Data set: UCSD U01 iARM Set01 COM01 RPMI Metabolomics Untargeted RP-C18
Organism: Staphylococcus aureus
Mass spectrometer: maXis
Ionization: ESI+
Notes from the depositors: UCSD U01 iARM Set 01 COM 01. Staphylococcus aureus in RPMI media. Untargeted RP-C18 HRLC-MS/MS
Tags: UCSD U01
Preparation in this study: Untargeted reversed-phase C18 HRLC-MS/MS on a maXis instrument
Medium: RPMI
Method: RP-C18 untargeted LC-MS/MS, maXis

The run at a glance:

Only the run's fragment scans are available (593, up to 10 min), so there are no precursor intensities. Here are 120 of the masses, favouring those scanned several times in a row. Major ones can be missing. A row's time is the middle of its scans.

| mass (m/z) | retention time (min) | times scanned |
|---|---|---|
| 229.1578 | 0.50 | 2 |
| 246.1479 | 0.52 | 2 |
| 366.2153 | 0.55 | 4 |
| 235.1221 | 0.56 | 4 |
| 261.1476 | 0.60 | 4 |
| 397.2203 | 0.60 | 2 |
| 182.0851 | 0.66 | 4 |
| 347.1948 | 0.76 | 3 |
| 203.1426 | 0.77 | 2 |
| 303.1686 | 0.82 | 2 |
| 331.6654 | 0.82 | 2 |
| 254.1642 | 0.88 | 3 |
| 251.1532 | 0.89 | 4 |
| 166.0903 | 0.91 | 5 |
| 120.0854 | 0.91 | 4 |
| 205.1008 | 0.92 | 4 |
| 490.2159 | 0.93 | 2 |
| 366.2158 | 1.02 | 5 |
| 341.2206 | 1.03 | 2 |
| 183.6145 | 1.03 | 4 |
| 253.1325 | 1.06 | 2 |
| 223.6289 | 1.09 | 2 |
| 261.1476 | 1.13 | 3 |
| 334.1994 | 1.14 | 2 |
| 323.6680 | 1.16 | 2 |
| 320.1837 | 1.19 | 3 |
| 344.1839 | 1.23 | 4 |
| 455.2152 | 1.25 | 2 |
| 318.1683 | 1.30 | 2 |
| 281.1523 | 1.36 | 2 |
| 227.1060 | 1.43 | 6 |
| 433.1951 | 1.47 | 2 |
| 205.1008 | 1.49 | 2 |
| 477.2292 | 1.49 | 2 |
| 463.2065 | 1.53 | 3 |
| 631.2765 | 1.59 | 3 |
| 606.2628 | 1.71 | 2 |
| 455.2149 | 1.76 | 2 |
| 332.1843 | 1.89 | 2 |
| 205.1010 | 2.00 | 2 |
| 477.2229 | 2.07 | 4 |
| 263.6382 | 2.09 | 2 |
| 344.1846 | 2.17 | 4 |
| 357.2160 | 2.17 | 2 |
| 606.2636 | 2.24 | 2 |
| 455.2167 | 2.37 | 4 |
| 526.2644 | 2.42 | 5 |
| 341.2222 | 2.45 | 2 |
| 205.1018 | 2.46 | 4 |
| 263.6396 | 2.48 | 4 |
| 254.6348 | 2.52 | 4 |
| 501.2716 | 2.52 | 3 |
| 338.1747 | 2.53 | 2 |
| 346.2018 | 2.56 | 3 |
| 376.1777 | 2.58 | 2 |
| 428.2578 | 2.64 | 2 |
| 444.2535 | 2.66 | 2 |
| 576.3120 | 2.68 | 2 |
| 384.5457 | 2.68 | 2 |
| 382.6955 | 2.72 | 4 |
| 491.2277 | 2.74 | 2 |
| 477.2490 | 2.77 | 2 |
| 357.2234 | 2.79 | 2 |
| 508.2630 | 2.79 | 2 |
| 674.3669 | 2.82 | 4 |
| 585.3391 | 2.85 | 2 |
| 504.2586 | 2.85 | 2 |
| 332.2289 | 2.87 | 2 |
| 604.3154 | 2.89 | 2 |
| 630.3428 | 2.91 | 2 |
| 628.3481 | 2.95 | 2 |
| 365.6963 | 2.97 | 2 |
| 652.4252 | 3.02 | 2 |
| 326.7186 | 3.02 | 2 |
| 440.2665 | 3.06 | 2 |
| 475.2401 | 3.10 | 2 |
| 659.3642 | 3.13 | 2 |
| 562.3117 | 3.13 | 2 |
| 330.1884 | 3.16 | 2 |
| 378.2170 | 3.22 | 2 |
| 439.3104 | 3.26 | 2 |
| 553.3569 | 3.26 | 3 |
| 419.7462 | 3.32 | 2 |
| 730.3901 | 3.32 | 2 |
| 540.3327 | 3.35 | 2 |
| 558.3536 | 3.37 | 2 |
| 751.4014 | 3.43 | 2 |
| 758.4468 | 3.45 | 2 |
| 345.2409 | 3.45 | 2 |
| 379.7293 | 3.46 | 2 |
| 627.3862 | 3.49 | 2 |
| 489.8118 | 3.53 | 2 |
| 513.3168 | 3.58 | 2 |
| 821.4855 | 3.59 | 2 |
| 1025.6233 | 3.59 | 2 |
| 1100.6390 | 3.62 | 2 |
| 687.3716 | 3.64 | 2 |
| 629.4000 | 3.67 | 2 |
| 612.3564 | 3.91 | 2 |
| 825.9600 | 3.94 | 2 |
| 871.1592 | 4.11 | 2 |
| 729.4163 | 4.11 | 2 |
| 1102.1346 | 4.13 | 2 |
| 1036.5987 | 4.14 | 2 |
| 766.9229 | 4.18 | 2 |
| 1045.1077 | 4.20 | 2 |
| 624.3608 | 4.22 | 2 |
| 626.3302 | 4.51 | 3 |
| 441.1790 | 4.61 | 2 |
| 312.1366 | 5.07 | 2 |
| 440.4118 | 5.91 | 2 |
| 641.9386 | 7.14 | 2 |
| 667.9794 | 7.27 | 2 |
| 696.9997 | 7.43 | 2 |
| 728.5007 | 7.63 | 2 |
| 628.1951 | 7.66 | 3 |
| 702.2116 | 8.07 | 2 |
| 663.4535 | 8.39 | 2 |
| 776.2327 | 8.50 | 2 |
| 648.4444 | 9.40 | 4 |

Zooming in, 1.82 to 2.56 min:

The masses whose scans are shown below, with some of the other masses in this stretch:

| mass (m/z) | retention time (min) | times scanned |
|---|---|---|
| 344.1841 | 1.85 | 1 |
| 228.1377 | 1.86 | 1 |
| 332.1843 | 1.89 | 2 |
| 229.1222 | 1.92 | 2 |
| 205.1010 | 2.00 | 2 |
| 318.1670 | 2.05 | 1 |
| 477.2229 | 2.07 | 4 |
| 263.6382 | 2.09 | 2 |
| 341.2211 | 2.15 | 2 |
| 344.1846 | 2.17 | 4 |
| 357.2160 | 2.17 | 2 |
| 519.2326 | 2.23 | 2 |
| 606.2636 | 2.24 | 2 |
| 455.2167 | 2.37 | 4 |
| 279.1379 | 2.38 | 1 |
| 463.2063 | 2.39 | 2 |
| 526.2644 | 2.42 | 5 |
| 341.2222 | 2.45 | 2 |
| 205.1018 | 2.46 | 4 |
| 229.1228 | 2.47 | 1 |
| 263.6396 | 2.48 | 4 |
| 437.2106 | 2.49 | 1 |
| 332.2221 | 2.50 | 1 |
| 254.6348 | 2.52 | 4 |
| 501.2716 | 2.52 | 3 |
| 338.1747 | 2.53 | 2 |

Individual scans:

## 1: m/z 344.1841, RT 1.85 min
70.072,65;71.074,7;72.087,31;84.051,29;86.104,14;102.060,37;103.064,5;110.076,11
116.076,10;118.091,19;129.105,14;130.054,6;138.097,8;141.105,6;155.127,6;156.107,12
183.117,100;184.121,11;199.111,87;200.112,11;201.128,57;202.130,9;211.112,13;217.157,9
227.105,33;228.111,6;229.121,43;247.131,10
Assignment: Tentative composition C15H26N3O6+. This spectrum alone may not be enough to confirm it. Estimated probability 0.76.
Fragment ions: 183.117 C14H15+ | 199.111 C14H15O+ | 201.128 C14H17O+ | 217.157 C10H21N2O3+ loss of C5H5NO3 | 227.105 C10H15N2O4+ loss of C5H11NO2 | 247.131 C10H19N2O5+ loss of C5H7NO
Ranked candidates for C15H25N3O6 [M+H]+: Val-Glu-Pro, CC(C)C(N)C(=O)NC(CCC(=O)O)C(=O)N1CCCC1C(=O)O: 0.45 | Glu-Val-Pro, CC(C)C(NC(=O)C(N)CCC(=O)O)C(=O)N1CCCC1C(=O)O: 0.05 | something else: 0.50

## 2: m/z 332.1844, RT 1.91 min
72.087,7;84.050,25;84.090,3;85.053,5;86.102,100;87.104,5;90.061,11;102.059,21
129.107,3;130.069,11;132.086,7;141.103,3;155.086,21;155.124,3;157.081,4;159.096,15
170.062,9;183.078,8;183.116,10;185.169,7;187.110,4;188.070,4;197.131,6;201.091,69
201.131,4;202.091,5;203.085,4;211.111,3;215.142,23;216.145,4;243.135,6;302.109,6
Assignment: Tentative composition C14H26N3O6+. This spectrum alone may not be enough to confirm it. Much of the strong signal is not assigned to this ion.

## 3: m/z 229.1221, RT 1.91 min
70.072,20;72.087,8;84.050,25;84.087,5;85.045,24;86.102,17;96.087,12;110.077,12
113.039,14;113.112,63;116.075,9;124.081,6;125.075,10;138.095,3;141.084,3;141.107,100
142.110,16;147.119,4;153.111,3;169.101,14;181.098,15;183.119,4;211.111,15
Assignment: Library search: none. No confident formula. Mass differences fit H2O to 211.111, C2H4O2 to 169.101.

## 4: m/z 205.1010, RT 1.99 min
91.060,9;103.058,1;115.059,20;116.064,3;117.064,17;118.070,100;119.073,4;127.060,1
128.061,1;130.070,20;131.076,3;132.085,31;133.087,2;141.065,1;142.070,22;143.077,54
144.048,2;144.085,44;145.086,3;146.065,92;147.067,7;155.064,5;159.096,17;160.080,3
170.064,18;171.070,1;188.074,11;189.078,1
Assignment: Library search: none. Formula candidates: C8H17N2O2S+, score 0.87. If right, neutral C8H16N2O2S, [M+H]+. Assuming C8H17N2O2S+: fragment formulas: 188.074 C8H14NO2S+, 170.064 C8H12NOS+, 159.096 C7H15N2S+, 155.064 C7H11N2S+, 146.065 C6H12NOS+, 144.085 C7H14NS+, 142.070 C7H12NS+, 132.085 C6H14NS+, 130.070 C6H12NS+, 118.070 C5H12NS+, 115.059 C6H11S+. Mass differences fit NH3 to 188.074, H2O + NH3 to 170.064, CH2O2 to 159.096, C2H5NO2 to 130.070.

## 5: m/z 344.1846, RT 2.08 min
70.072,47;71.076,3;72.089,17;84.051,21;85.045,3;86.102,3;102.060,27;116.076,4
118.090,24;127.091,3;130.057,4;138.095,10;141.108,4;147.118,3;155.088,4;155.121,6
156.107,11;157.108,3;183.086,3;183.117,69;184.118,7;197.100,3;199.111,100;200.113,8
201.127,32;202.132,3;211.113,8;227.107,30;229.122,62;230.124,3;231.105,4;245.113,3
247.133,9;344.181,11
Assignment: Tentative composition C15H26N3O6+. This spectrum alone may not be enough to confirm it. Estimated probability 0.73.
Fragment ions: 183.117 C14H15+ | 199.111 C14H15O+ | 201.127 C14H17O+ | 344.181 C15H26N3O6+ (precursor)
Ranked candidates for C15H25N3O6 [M+H]+: Val-Glu-Pro, CC(C)C(N)C(=O)NC(CCC(=O)O)C(=O)N1CCCC1C(=O)O: 0.40 | Glu-Val-Pro, CC(C)C(NC(=O)C(N)CCC(=O)O)C(=O)N1CCCC1C(=O)O: 0.04 | something else: 0.56

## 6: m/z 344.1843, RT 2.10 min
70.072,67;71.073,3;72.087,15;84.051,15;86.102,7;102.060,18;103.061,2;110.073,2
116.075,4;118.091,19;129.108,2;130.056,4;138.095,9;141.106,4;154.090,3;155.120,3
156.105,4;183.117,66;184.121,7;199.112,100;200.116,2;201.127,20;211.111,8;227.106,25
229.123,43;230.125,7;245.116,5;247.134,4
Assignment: Tentative composition C15H26N3O6+. This spectrum alone may not be enough to confirm it. Estimated probability 0.68.
Fragment ions: 183.117 C14H15+ | 199.112 C14H15O+ | 201.127 C14H17O+
Ranked candidates for C15H25N3O6 [M+H]+: Val-Glu-Pro, CC(C)C(N)C(=O)NC(CCC(=O)O)C(=O)N1CCCC1C(=O)O: 0.40 | Glu-Val-Pro, CC(C)C(NC(=O)C(N)CCC(=O)O)C(=O)N1CCCC1C(=O)O: 0.04 | something else: 0.56

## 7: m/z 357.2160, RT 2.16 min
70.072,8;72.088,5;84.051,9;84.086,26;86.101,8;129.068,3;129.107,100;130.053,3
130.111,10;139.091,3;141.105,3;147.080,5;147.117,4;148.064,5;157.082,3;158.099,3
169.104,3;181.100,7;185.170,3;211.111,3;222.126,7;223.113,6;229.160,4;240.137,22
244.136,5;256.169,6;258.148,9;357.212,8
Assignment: Tentative composition C16H29N4O5+. This spectrum alone may not be enough to confirm it. Much of the strong signal is not assigned to this ion.

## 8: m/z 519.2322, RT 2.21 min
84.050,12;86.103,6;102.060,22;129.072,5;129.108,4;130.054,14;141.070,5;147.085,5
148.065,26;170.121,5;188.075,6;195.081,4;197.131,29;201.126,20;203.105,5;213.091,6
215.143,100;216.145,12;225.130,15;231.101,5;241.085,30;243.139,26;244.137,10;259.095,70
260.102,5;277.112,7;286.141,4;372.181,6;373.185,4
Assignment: C21H35N4O11+; most likely C21H34N4O11 as [M+H]+. No structure assigned. This scan alone may not settle the call. Estimated probability 0.88.
Fragment ions: 129.072 C10H9+ | 141.070 C11H9+ | 195.081 C14H11O+ | 213.091 C14H13O2+ | 215.143 C15H19O+ | 231.101 C14H15O3+ | 241.085 C15H13O3+ | 243.139 C16H19O2+ | 260.102 C13H14N3O3+ | 286.141 C12H20N3O5+
Ranked candidates for C21H34N4O11 [M+H]+: CC(C)CC(NC(=O)C(N)CCC(=O)O)C(=O)NC(CCC(=O)O)C(=O)NC(CCC(=O)O)C(=O)O (in silico): 0.12 | something else: 0.88

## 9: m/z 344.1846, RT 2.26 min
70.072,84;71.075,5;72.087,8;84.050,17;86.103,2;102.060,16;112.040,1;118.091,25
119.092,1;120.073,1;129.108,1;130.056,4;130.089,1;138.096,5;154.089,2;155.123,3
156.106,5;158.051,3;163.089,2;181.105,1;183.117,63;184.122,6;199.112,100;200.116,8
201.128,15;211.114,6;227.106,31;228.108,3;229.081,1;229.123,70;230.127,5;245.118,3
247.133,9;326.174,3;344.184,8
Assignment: Tentative composition C15H26N3O6+. This spectrum alone may not be enough to confirm it. Estimated probability 0.74.
Fragment ions: 183.117 C14H15+ | 199.112 C14H15O+ | 201.128 C14H17O+ | 344.184 C15H26N3O6+ (precursor)
Ranked candidates for C15H25N3O6 [M+H]+: Val-Glu-Pro, CC(C)C(N)C(=O)NC(CCC(=O)O)C(=O)N1CCCC1C(=O)O: 0.40 | Glu-Val-Pro, CC(C)C(NC(=O)C(N)CCC(=O)O)C(=O)N1CCCC1C(=O)O: 0.04 | something else: 0.56

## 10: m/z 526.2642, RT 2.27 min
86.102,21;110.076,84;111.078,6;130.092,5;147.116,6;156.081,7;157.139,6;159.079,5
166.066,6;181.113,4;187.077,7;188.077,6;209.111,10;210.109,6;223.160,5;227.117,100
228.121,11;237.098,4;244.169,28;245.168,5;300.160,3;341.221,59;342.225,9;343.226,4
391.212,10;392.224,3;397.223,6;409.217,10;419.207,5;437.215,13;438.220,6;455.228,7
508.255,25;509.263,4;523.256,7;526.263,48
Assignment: [M+H]+ of C22H35N7O8; a weak lead is CC(C)CC(NC(=O)CNC(=O)C(N)CCC(=O)O)C(=O)NC(Cc1cnc[nH]1)C(=O)NC(C)C(=O)O or something close to it. This scan alone may not settle the call. Estimated probability 0.51.
Fragment ions: 147.116 C11H15+ | 156.081 C11H10N+ | 166.066 C12H8N+ | 188.077 C5H10N5O3+ | 227.117 C14H15N2O+ | 244.169 C16H22NO+ | 419.207 C19H27N6O5+ loss of C3H9NO3 | 437.215 C19H29N6O6+ loss of C3H7NO2 | 455.228 C19H31N6O7+ loss of C3H5NO | 508.255 C22H34N7O7+ loss of H2O | 526.263 C22H36N7O8+ (precursor)
Ranked candidates for C22H35N7O8 [M+H]+: CC(C)CC(NC(=O)CNC(=O)C(N)CCC(=O)O)C(=O)NC(Cc1cnc[nH]1)C(=O)NC(C)C(=O)O: 0.20 | something else: 0.80

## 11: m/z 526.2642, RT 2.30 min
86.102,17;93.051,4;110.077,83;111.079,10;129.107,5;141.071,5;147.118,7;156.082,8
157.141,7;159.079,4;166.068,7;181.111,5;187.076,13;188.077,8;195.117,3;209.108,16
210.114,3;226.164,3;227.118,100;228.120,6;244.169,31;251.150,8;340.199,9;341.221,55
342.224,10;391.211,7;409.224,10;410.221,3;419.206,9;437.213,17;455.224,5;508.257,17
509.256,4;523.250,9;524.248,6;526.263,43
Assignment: [M+H]+ of C22H35N7O8; a weak lead is CC(C)CC(NC(=O)CNC(=O)C(N)CCC(=O)O)C(=O)NC(Cc1cnc[nH]1)C(=O)NC(C)C(=O)O or something close to it. This scan alone may not settle the call. Estimated probability 0.51.
Fragment ions: 141.071 C11H9+ | 147.118 C11H15+ | 156.082 C11H10N+ | 187.076 C12H11O2+ | 188.077 C5H10N5O3+ | 209.108 C14H13N2+ | 227.118 C14H15N2O+ | 244.169 C16H22NO+ | 419.206 C19H27N6O5+ loss of C3H9NO3 | 437.213 C19H29N6O6+ loss of C3H7NO2 | 455.224 C19H31N6O7+ loss of C3H5NO | 508.257 C22H34N7O7+ loss of H2O | 526.263 C22H36N7O8+ (precursor)
Ranked candidates for C22H35N7O8 [M+H]+: CC(C)CC(NC(=O)CNC(=O)C(N)CCC(=O)O)C(=O)NC(Cc1cnc[nH]1)C(=O)NC(C)C(=O)O: 0.22 | CCC(C)C(NC(=O)CNC(=O)C(N)CCC(=O)O)C(=O)NC(Cc1cnc[nH]1)C(=O)NC(C)C(=O)O (in silico): 0.03 | something else: 0.75

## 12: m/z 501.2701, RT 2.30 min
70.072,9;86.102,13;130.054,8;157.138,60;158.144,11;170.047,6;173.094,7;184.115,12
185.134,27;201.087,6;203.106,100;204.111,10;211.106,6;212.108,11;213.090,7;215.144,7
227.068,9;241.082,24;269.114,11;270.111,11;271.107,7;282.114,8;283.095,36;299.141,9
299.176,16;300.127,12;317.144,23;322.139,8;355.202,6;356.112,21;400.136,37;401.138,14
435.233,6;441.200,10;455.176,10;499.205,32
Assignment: C21H37N6O8+; most likely C21H36N6O8 as [M+H]+. No structure assigned. This scan alone may not settle the call. Estimated probability 0.92.
Fragment ions: 173.094 C7H13N2O3+ | 185.134 C14H17+ | 203.106 C13H15O2+ | 212.108 C14H14NO+ | 215.144 C15H19O+ | 283.095 C12H15N2O6+ | 299.176 C18H23N2O2+ | 356.112 C14H18N3O8+ loss of C7H19N3 | 441.200 C19H29N4O8+ loss of C2H8N2
Ranked candidates for C21H36N6O8 [M+H]+: CC(C)CC(NC(=O)C(C)N)C(=O)NC(CC(N)=O)C(=O)N1CCCC1C(=O)NC(CO)C(=O)O (in silico): 0.06 | CCC(C)C(NC(=O)C(C)N)C(=O)NC(CC(N)=O)C(=O)N1CCCC1C(=O)NC(CO)C(=O)O (in silico): 0.04 | something else: 0.90

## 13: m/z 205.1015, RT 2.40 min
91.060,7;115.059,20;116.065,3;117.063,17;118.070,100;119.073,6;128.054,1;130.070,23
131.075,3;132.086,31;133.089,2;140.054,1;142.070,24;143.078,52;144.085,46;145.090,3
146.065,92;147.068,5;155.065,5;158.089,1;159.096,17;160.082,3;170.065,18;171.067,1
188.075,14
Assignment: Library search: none. Formula candidates: C8H17N2O2S+, score 0.90. If right, neutral C8H16N2O2S, [M+H]+. Assuming C8H17N2O2S+: assigned product ions: 188.075 C8H14NO2S+, 170.065 C8H12NOS+, 159.096 C7H15N2S+, 155.065 C7H11N2S+, 146.065 C6H12NOS+, 144.085 C7H14NS+, 142.070 C7H12NS+, 132.086 C6H14NS+, 130.070 C6H12NS+, 118.070 C5H12NS+, 115.059 C6H11S+. Mass differences fit NH3 to 188.075, H2O + NH3 to 170.065, CH2O2 to 159.096, C2H5NO2 to 130.070.

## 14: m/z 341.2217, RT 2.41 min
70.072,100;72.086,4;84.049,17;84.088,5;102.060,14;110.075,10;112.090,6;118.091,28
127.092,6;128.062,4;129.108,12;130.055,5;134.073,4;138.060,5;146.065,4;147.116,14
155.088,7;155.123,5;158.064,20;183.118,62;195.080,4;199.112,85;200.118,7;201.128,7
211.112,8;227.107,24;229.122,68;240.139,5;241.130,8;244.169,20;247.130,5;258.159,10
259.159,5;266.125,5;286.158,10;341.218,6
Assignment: Tentative composition C16H29N4O4+. This scan alone may not settle the call. Estimated probability 0.76.
Fragment ions: 147.116 C11H15+ loss of C5H14N4O4 | 183.118 C14H15+ | 199.112 C14H15O+ | 201.128 C14H17O+ | 241.130 C10H17N4O3+ loss of C6H12O | 258.159 C15H20N3O+ | 341.218 C16H29N4O4+ (precursor)

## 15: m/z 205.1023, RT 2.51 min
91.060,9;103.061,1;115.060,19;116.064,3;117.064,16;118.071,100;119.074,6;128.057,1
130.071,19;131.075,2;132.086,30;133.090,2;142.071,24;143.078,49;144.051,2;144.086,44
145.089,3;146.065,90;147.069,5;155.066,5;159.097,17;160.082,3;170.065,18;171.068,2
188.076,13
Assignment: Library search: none. No confident formula. Mass differences fit NH3 to 188.076, H2O + NH3 to 170.065, CH2O2 to 159.097, C2H5NO2 to 130.071.

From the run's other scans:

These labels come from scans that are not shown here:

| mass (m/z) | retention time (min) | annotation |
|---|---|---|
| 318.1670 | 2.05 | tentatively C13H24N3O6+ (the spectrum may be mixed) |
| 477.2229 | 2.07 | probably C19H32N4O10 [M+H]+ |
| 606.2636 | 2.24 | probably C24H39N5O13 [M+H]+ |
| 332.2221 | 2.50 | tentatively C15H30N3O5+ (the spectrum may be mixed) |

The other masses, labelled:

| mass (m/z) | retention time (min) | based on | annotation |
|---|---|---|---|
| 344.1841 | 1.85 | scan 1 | tentatively C15H26N3O6+ |
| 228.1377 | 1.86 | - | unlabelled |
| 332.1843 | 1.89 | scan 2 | tentatively C14H26N3O6+ (the spectrum may be mixed) |
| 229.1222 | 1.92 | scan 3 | unlabelled |
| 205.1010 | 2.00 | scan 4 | unlabelled |
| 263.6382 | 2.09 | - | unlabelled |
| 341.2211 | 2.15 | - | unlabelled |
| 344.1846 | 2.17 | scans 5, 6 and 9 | tentatively C15H26N3O6+ |
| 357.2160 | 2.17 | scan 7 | tentatively C16H29N4O5+ (the spectrum may be mixed) |
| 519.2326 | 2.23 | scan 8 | probably C21H34N4O11 [M+H]+ |
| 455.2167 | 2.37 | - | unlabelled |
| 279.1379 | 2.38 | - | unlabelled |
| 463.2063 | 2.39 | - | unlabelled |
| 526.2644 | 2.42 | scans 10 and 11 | tentatively CC(C)CC(NC(=O)CNC(=O)C(N)CCC(=O)O)C(=O)NC(Cc1cnc[nH]1)C(=O)NC(C)C(=O)O or an isomer, C22H35N7O8 [M+H]+ |
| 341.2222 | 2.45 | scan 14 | tentatively C16H29N4O4+ |
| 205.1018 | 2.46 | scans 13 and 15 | unlabelled |
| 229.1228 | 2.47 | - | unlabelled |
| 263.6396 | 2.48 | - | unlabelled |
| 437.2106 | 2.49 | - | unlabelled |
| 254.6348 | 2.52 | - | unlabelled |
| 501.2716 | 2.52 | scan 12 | probably C21H36N6O8 [M+H]+ |
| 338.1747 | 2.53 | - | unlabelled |